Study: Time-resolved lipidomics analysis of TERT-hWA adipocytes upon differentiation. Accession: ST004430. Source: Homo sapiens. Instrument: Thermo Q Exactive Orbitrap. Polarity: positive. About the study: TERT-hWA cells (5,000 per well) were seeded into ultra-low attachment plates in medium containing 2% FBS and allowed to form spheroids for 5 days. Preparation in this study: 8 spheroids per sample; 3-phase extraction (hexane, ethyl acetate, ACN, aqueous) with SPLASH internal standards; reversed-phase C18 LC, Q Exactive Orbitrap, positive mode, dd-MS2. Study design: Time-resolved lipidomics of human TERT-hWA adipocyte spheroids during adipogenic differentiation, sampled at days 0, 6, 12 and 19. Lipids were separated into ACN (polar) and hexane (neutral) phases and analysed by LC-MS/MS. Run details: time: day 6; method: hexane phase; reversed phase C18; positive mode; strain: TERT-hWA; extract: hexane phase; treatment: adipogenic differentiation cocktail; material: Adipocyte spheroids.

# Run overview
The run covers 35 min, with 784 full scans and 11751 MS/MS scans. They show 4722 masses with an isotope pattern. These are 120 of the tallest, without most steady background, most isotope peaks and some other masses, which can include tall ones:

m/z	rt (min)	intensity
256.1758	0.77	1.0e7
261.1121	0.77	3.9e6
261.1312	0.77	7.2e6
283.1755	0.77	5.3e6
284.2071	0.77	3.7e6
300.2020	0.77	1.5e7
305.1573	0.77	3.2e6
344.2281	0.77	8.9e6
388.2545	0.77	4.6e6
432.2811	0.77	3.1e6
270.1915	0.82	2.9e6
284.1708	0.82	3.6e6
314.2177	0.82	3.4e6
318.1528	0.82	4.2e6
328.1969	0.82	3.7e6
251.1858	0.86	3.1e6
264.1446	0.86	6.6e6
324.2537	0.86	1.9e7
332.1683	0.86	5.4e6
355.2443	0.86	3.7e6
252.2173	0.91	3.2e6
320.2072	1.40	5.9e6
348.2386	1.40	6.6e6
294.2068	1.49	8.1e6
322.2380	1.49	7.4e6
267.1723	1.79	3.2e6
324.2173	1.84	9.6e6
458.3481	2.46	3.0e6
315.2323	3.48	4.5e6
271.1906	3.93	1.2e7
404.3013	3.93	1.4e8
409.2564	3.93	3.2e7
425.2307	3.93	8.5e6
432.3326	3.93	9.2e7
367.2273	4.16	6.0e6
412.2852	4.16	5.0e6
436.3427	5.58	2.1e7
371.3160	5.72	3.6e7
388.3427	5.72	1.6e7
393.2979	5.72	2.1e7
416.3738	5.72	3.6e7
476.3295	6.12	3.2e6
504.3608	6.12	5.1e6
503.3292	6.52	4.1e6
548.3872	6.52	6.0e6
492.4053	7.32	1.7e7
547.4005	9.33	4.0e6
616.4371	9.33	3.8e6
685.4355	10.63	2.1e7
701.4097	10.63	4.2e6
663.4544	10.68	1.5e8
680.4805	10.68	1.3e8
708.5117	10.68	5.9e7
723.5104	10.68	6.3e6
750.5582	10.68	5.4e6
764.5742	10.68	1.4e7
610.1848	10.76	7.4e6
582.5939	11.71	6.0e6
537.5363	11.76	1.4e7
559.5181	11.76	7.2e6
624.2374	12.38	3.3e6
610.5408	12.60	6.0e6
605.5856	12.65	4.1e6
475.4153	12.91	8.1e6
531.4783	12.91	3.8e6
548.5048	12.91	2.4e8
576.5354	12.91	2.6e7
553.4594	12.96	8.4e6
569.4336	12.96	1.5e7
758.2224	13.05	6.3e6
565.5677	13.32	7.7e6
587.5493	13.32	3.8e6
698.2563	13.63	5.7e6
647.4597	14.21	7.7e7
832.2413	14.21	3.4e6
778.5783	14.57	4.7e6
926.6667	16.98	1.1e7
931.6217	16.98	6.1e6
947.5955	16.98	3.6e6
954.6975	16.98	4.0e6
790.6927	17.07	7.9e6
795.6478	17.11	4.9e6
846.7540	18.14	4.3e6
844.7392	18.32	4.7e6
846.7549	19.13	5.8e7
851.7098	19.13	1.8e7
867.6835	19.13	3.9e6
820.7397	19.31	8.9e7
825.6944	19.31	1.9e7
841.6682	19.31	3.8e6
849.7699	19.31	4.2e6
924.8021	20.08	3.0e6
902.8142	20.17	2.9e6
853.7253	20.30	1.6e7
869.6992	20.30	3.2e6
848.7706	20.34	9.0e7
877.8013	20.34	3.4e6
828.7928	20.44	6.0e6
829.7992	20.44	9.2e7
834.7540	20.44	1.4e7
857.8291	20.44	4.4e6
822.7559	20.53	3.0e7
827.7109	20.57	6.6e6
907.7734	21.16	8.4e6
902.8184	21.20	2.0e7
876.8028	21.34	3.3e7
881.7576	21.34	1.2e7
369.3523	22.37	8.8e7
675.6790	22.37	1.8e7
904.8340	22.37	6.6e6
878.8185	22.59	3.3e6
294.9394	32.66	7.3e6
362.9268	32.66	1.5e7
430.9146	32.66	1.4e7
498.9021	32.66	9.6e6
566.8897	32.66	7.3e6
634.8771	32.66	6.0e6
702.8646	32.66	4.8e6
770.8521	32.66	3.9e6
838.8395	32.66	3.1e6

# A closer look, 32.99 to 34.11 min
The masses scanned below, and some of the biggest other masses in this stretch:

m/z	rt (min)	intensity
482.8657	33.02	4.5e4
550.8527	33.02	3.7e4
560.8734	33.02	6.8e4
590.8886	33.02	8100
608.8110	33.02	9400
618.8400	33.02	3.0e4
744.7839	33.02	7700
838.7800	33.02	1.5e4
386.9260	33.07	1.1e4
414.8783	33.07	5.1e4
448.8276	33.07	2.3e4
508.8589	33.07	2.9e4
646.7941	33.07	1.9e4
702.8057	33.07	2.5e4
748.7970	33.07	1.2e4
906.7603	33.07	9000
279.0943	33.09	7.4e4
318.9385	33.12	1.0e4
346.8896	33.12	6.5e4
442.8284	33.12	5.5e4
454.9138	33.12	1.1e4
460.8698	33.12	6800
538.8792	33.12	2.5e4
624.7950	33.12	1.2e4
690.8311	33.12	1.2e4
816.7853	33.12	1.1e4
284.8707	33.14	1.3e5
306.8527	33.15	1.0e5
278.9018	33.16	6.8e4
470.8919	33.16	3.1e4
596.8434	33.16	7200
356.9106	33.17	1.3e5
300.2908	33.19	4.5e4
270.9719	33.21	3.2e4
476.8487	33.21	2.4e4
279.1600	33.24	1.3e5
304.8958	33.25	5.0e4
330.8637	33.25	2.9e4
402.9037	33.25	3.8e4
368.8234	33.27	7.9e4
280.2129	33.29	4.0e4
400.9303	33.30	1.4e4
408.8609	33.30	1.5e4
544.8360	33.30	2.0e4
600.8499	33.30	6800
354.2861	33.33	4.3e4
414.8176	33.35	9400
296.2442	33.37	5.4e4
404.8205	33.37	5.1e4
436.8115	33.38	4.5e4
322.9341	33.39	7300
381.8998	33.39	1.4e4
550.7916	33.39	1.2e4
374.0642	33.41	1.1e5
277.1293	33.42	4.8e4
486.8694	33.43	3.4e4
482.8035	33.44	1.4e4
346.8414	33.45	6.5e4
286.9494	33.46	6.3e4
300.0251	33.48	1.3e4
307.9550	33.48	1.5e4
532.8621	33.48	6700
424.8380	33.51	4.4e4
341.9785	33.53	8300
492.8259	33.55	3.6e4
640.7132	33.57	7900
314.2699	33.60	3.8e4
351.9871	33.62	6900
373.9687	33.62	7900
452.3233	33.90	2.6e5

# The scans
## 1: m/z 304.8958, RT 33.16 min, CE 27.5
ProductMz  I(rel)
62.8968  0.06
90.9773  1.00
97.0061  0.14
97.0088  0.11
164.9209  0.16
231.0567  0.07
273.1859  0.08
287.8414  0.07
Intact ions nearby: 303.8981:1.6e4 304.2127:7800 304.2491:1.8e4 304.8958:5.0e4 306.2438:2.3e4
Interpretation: Reads as inorganic or metal-containing ion. This scan alone may not settle the call.

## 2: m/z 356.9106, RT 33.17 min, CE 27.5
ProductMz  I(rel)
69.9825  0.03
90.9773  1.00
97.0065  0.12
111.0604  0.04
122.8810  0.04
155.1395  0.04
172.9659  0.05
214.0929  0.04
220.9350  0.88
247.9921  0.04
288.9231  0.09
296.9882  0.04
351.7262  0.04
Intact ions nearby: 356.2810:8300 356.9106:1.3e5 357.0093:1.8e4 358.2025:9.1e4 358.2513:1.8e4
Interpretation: Reads as inorganic or metal-containing ion. This scan alone may not settle the call.

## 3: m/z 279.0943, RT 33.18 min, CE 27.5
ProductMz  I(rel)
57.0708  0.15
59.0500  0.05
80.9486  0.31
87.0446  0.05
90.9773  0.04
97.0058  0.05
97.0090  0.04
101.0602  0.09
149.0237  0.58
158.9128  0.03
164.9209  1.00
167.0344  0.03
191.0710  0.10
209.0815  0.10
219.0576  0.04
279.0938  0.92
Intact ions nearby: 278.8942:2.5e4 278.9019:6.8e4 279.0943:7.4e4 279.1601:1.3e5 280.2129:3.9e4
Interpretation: Best ion formula, uncertain: C18H16OP+. Some main peaks are unassigned, so the spectrum may be mixed. The spectrum may be mixed.

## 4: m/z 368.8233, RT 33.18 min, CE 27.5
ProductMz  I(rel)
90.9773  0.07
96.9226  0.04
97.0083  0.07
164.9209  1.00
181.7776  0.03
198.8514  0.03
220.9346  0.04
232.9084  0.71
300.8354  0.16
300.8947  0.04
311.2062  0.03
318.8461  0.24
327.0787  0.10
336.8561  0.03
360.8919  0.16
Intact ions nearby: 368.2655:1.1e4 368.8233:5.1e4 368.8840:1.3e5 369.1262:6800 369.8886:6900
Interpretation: Reads as inorganic or metal-containing ion. The spectrum may be mixed.

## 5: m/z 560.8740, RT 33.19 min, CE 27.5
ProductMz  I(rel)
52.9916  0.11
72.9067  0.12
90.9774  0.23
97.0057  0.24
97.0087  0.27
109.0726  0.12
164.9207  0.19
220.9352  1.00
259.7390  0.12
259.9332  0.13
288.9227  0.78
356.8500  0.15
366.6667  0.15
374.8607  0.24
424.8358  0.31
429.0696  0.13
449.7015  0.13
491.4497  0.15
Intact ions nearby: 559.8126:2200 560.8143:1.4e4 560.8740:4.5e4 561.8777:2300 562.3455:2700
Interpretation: Reads as inorganic or metal-containing ion. This scan alone may not settle the call.

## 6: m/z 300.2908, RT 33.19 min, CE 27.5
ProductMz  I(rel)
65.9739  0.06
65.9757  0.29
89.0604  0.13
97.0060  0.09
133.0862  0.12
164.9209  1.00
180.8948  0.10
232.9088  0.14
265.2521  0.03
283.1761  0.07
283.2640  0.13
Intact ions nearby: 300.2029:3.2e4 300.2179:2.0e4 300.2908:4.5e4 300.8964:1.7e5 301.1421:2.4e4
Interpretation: Best ion formula, uncertain: C18H38NO2+. Some main peaks are unassigned, so the spectrum may be mixed. The spectrum may be mixed.

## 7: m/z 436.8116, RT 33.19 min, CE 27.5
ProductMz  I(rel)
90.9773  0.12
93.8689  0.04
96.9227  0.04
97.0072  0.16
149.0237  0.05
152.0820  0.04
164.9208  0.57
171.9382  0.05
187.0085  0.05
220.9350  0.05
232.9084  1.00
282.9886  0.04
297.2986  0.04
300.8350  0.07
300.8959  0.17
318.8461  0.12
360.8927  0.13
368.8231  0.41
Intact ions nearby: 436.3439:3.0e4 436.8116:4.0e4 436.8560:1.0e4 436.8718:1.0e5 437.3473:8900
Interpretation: Reads as inorganic or metal-containing ion. The spectrum may be mixed.

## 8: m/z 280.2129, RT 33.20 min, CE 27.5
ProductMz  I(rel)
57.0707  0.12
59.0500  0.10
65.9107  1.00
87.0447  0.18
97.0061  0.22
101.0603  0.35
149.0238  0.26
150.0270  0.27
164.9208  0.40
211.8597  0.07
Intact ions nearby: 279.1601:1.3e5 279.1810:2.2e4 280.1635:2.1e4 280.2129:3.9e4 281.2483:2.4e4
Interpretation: Unknown. The spectrum may be mixed.

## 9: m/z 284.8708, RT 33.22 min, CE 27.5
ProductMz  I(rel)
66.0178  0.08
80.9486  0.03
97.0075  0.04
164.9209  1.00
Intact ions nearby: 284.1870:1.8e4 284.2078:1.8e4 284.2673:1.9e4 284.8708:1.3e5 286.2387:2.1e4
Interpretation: Reads as inorganic or metal-containing ion.

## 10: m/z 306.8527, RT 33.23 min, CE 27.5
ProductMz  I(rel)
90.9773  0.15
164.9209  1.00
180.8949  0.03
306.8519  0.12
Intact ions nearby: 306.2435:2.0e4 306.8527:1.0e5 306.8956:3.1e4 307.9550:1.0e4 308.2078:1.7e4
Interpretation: Reads as inorganic or metal-containing ion.

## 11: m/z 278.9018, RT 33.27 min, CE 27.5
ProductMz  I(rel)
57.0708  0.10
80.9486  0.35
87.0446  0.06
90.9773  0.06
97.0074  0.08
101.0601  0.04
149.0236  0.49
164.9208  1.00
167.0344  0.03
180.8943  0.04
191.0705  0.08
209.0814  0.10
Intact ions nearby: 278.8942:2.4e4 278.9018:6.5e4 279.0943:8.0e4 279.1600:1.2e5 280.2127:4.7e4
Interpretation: Not annotated. The spectrum may be mixed.

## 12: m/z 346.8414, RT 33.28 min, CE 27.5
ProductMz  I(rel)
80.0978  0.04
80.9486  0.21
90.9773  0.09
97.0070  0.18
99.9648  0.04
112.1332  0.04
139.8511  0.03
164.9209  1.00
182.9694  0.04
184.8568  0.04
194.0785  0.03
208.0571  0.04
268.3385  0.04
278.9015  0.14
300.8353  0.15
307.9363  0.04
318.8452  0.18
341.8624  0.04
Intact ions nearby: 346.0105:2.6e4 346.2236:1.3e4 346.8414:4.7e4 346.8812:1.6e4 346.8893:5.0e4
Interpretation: Reads as inorganic or metal-containing ion. The spectrum may be mixed.

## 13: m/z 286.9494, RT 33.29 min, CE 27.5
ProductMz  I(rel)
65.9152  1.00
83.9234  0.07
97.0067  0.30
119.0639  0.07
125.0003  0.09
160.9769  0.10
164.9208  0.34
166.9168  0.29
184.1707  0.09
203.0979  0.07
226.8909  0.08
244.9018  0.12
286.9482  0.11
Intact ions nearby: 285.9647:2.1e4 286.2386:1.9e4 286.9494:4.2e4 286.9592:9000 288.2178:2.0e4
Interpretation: Reads as inorganic or metal-containing ion. The spectrum may be mixed.

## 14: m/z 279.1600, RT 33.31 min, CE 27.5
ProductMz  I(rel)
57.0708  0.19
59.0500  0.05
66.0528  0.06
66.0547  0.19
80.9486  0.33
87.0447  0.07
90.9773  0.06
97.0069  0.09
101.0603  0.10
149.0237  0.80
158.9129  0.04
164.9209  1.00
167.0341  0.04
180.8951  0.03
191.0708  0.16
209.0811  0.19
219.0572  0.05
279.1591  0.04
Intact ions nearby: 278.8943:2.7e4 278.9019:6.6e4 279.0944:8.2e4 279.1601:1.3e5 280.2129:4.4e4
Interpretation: Best ion formula, uncertain: C16H23O4+. The spectrum may be mixed.

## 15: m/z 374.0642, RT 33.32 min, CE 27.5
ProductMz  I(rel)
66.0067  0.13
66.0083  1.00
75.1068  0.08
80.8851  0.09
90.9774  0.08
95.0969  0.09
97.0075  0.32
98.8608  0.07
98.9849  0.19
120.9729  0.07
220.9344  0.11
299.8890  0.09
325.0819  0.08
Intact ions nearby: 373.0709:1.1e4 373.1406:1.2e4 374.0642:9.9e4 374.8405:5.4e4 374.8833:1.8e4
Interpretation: Reads as inorganic or metal-containing ion. This scan alone may not settle the call.

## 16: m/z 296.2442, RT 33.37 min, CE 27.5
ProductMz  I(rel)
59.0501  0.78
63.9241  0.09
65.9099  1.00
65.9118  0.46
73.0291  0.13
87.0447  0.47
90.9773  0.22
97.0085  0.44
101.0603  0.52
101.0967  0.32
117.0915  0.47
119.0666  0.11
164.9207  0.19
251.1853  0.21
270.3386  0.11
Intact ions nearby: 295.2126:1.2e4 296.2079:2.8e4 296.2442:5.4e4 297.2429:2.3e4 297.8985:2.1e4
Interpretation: Fragments with one fitting formula: 87.0447 C4H7O2+, 73.0291 C3H5O2+. The spectrum may be mixed.

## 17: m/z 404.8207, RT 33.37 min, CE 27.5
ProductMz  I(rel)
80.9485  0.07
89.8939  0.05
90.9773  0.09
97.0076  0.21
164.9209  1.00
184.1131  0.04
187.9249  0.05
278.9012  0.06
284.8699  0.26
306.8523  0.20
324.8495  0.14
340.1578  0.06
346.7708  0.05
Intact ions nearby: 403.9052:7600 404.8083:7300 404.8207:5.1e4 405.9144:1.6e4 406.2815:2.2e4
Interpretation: Reads as inorganic or metal-containing ion.

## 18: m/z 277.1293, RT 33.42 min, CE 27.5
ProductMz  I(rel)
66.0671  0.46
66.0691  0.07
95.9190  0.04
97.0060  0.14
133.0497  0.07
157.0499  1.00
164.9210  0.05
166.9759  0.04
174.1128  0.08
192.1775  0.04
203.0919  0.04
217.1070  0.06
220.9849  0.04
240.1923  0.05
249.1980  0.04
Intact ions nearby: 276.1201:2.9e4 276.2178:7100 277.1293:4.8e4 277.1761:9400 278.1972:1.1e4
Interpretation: [M+H]+ of C12H20O7; best candidate, uncertain: Triethyl citrate, CCOC(=O)CC(O)(CC(=O)OCC)C(=O)OCC.
Peaks:
  133.0497 C5H9O4+
  157.0499 C7H9O4+
  203.0919 C9H15O5+ (C3H6O2 lost)
  217.1070 C10H17O5+ (C2H4O2 lost)
Possible structures for C12H20O7 [M+H]+ (probability):
  Triethyl citrate, CCOC(=O)CC(O)(CC(=O)OCC)C(=O)OCC: 51%
  something else: 49%

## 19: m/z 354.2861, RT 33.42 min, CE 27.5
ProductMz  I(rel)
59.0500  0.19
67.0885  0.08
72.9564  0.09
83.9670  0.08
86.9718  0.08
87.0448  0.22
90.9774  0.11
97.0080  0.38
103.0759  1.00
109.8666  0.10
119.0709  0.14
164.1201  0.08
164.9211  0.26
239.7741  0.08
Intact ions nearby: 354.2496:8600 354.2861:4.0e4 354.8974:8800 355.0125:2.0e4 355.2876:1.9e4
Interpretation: Fragments with one fitting formula: 119.0709 C5H11O3+, 103.0759 C5H11O2+, 87.0448 C4H7O2+.

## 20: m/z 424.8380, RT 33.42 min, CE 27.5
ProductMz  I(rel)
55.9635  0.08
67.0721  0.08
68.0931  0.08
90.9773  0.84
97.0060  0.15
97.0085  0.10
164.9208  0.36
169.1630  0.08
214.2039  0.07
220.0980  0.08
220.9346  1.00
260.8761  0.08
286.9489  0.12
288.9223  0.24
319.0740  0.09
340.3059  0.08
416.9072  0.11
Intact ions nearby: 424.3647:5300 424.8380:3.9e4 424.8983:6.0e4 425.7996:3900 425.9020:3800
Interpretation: Reads as inorganic or metal-containing ion. The spectrum may be mixed.

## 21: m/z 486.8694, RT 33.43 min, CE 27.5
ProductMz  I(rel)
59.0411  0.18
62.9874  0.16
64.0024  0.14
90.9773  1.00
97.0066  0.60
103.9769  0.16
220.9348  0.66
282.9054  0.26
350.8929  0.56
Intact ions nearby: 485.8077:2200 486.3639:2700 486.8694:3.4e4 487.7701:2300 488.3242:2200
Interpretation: Reads as inorganic or metal-containing ion.

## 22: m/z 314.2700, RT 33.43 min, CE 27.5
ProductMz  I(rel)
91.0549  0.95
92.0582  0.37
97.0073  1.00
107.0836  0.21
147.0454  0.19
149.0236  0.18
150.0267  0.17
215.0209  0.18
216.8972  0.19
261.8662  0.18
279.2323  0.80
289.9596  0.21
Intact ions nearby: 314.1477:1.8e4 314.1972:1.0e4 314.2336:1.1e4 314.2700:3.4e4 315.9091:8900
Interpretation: Best ion formula, uncertain: C18H36NO3+. Some main peaks are unassigned, so the spectrum may be mixed. The spectrum may be mixed.

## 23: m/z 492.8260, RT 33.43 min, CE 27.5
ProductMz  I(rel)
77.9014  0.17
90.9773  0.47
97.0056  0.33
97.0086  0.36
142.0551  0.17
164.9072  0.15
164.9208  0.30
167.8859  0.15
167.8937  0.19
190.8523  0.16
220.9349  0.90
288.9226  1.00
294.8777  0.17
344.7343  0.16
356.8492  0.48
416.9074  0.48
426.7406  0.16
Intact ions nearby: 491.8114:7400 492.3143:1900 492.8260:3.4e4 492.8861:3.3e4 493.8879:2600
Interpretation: Reads as inorganic or metal-containing ion. The spectrum may be mixed.

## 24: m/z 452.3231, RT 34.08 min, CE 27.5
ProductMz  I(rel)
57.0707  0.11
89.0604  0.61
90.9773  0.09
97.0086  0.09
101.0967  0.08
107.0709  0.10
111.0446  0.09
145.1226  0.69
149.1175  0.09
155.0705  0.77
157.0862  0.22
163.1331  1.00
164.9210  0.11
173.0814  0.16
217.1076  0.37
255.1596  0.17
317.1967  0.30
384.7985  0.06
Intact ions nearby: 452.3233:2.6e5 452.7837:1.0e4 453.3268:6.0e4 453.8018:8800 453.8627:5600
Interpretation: [M+NH4]+ of C22H42O8; best candidate, uncertain: Bis[2-(2-butoxyethoxy)ethyl] hexandioate, CCCCOCCOCCOC(=O)CCCCC(=O)OCCOCCOCCCC.
Peaks:
  57.0707 C4H9+
  89.0604 C4H9O2+
  101.0967 C6H13O+
  107.0709 C4H11O3+
  111.0446 C6H7O2+
  145.1226 C8H17O2+
  149.1175 C7H17O3+
  155.0705 C8H11O3+
  157.0862 C8H13O3+
  163.1331 C8H19O3+
  173.0814 C8H13O4+
  217.1076 C10H17O5+
Possible structures for C22H42O8 [M+NH4]+ (probability):
  Bis[2-(2-butoxyethoxy)ethyl] hexandioate, CCCCOCCOCCOC(=O)CCCCC(=O)OCCOCCOCCCC: 69%
  something else: 31%

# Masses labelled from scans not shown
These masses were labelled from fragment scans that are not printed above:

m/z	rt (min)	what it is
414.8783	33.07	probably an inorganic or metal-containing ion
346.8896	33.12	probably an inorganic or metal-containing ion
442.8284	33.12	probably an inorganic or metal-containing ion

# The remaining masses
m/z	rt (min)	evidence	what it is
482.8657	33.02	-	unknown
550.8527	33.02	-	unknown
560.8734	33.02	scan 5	probably an inorganic or metal-containing ion
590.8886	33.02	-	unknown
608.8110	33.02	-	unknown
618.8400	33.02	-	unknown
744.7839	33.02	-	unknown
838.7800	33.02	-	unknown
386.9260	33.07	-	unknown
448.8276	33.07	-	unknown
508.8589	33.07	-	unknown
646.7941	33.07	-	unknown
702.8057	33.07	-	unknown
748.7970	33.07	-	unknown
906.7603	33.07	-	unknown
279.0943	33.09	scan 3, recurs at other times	tentatively C18H16OP+ (the spectrum may be mixed) (perhaps background, or a peak's tail)
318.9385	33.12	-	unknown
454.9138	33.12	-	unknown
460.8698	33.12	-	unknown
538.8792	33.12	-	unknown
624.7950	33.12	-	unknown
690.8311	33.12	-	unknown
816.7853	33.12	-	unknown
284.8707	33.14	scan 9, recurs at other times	probably an inorganic or metal-containing ion (perhaps background, or a peak's tail)
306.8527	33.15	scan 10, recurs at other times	probably an inorganic or metal-containing ion (perhaps background, or a peak's tail)
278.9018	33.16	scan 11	unknown
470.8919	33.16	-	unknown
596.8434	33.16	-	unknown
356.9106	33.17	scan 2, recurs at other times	probably an inorganic or metal-containing ion (perhaps background, or a peak's tail)
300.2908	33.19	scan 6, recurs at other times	tentatively C18H38NO2+ (the spectrum may be mixed) (perhaps background, or a peak's tail)
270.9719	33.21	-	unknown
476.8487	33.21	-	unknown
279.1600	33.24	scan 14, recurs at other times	tentatively C16H23O4+ (the spectrum may be mixed) (perhaps background, or a peak's tail)
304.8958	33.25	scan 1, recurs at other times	probably an inorganic or metal-containing ion (perhaps background, or a peak's tail)
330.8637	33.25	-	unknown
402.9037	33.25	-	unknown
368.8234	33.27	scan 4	probably an inorganic or metal-containing ion
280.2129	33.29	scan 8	unknown
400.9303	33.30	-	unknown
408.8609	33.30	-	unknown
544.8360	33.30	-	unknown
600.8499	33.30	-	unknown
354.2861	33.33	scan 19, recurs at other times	unknown (perhaps background, or a peak's tail)
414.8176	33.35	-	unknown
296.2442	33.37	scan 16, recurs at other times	unknown (perhaps background, or a peak's tail)
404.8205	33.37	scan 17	probably an inorganic or metal-containing ion
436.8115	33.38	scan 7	probably an inorganic or metal-containing ion
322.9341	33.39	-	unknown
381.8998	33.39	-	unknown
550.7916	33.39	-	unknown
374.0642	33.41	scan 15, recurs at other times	probably an inorganic or metal-containing ion (perhaps background, or a peak's tail)
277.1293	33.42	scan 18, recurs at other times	tentatively Triethyl citrate, C12H20O7 [M+H]+, usually a lab contaminant (perhaps background, or a peak's tail)
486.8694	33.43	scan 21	probably an inorganic or metal-containing ion
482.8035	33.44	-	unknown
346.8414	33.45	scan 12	probably an inorganic or metal-containing ion
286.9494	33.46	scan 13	probably an inorganic or metal-containing ion
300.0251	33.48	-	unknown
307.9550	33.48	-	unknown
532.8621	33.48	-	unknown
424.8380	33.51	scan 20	probably an inorganic or metal-containing ion
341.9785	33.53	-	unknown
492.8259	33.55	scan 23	probably an inorganic or metal-containing ion
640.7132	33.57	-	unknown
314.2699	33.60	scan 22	tentatively C18H36NO3+ (the spectrum may be mixed)
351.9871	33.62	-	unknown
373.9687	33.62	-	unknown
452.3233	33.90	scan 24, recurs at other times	tentatively Bis[2-(2-butoxyethoxy)ethyl] hexandioate, C22H42O8 [M+NH4]+, usually a lab contaminant (perhaps background, or a peak's tail)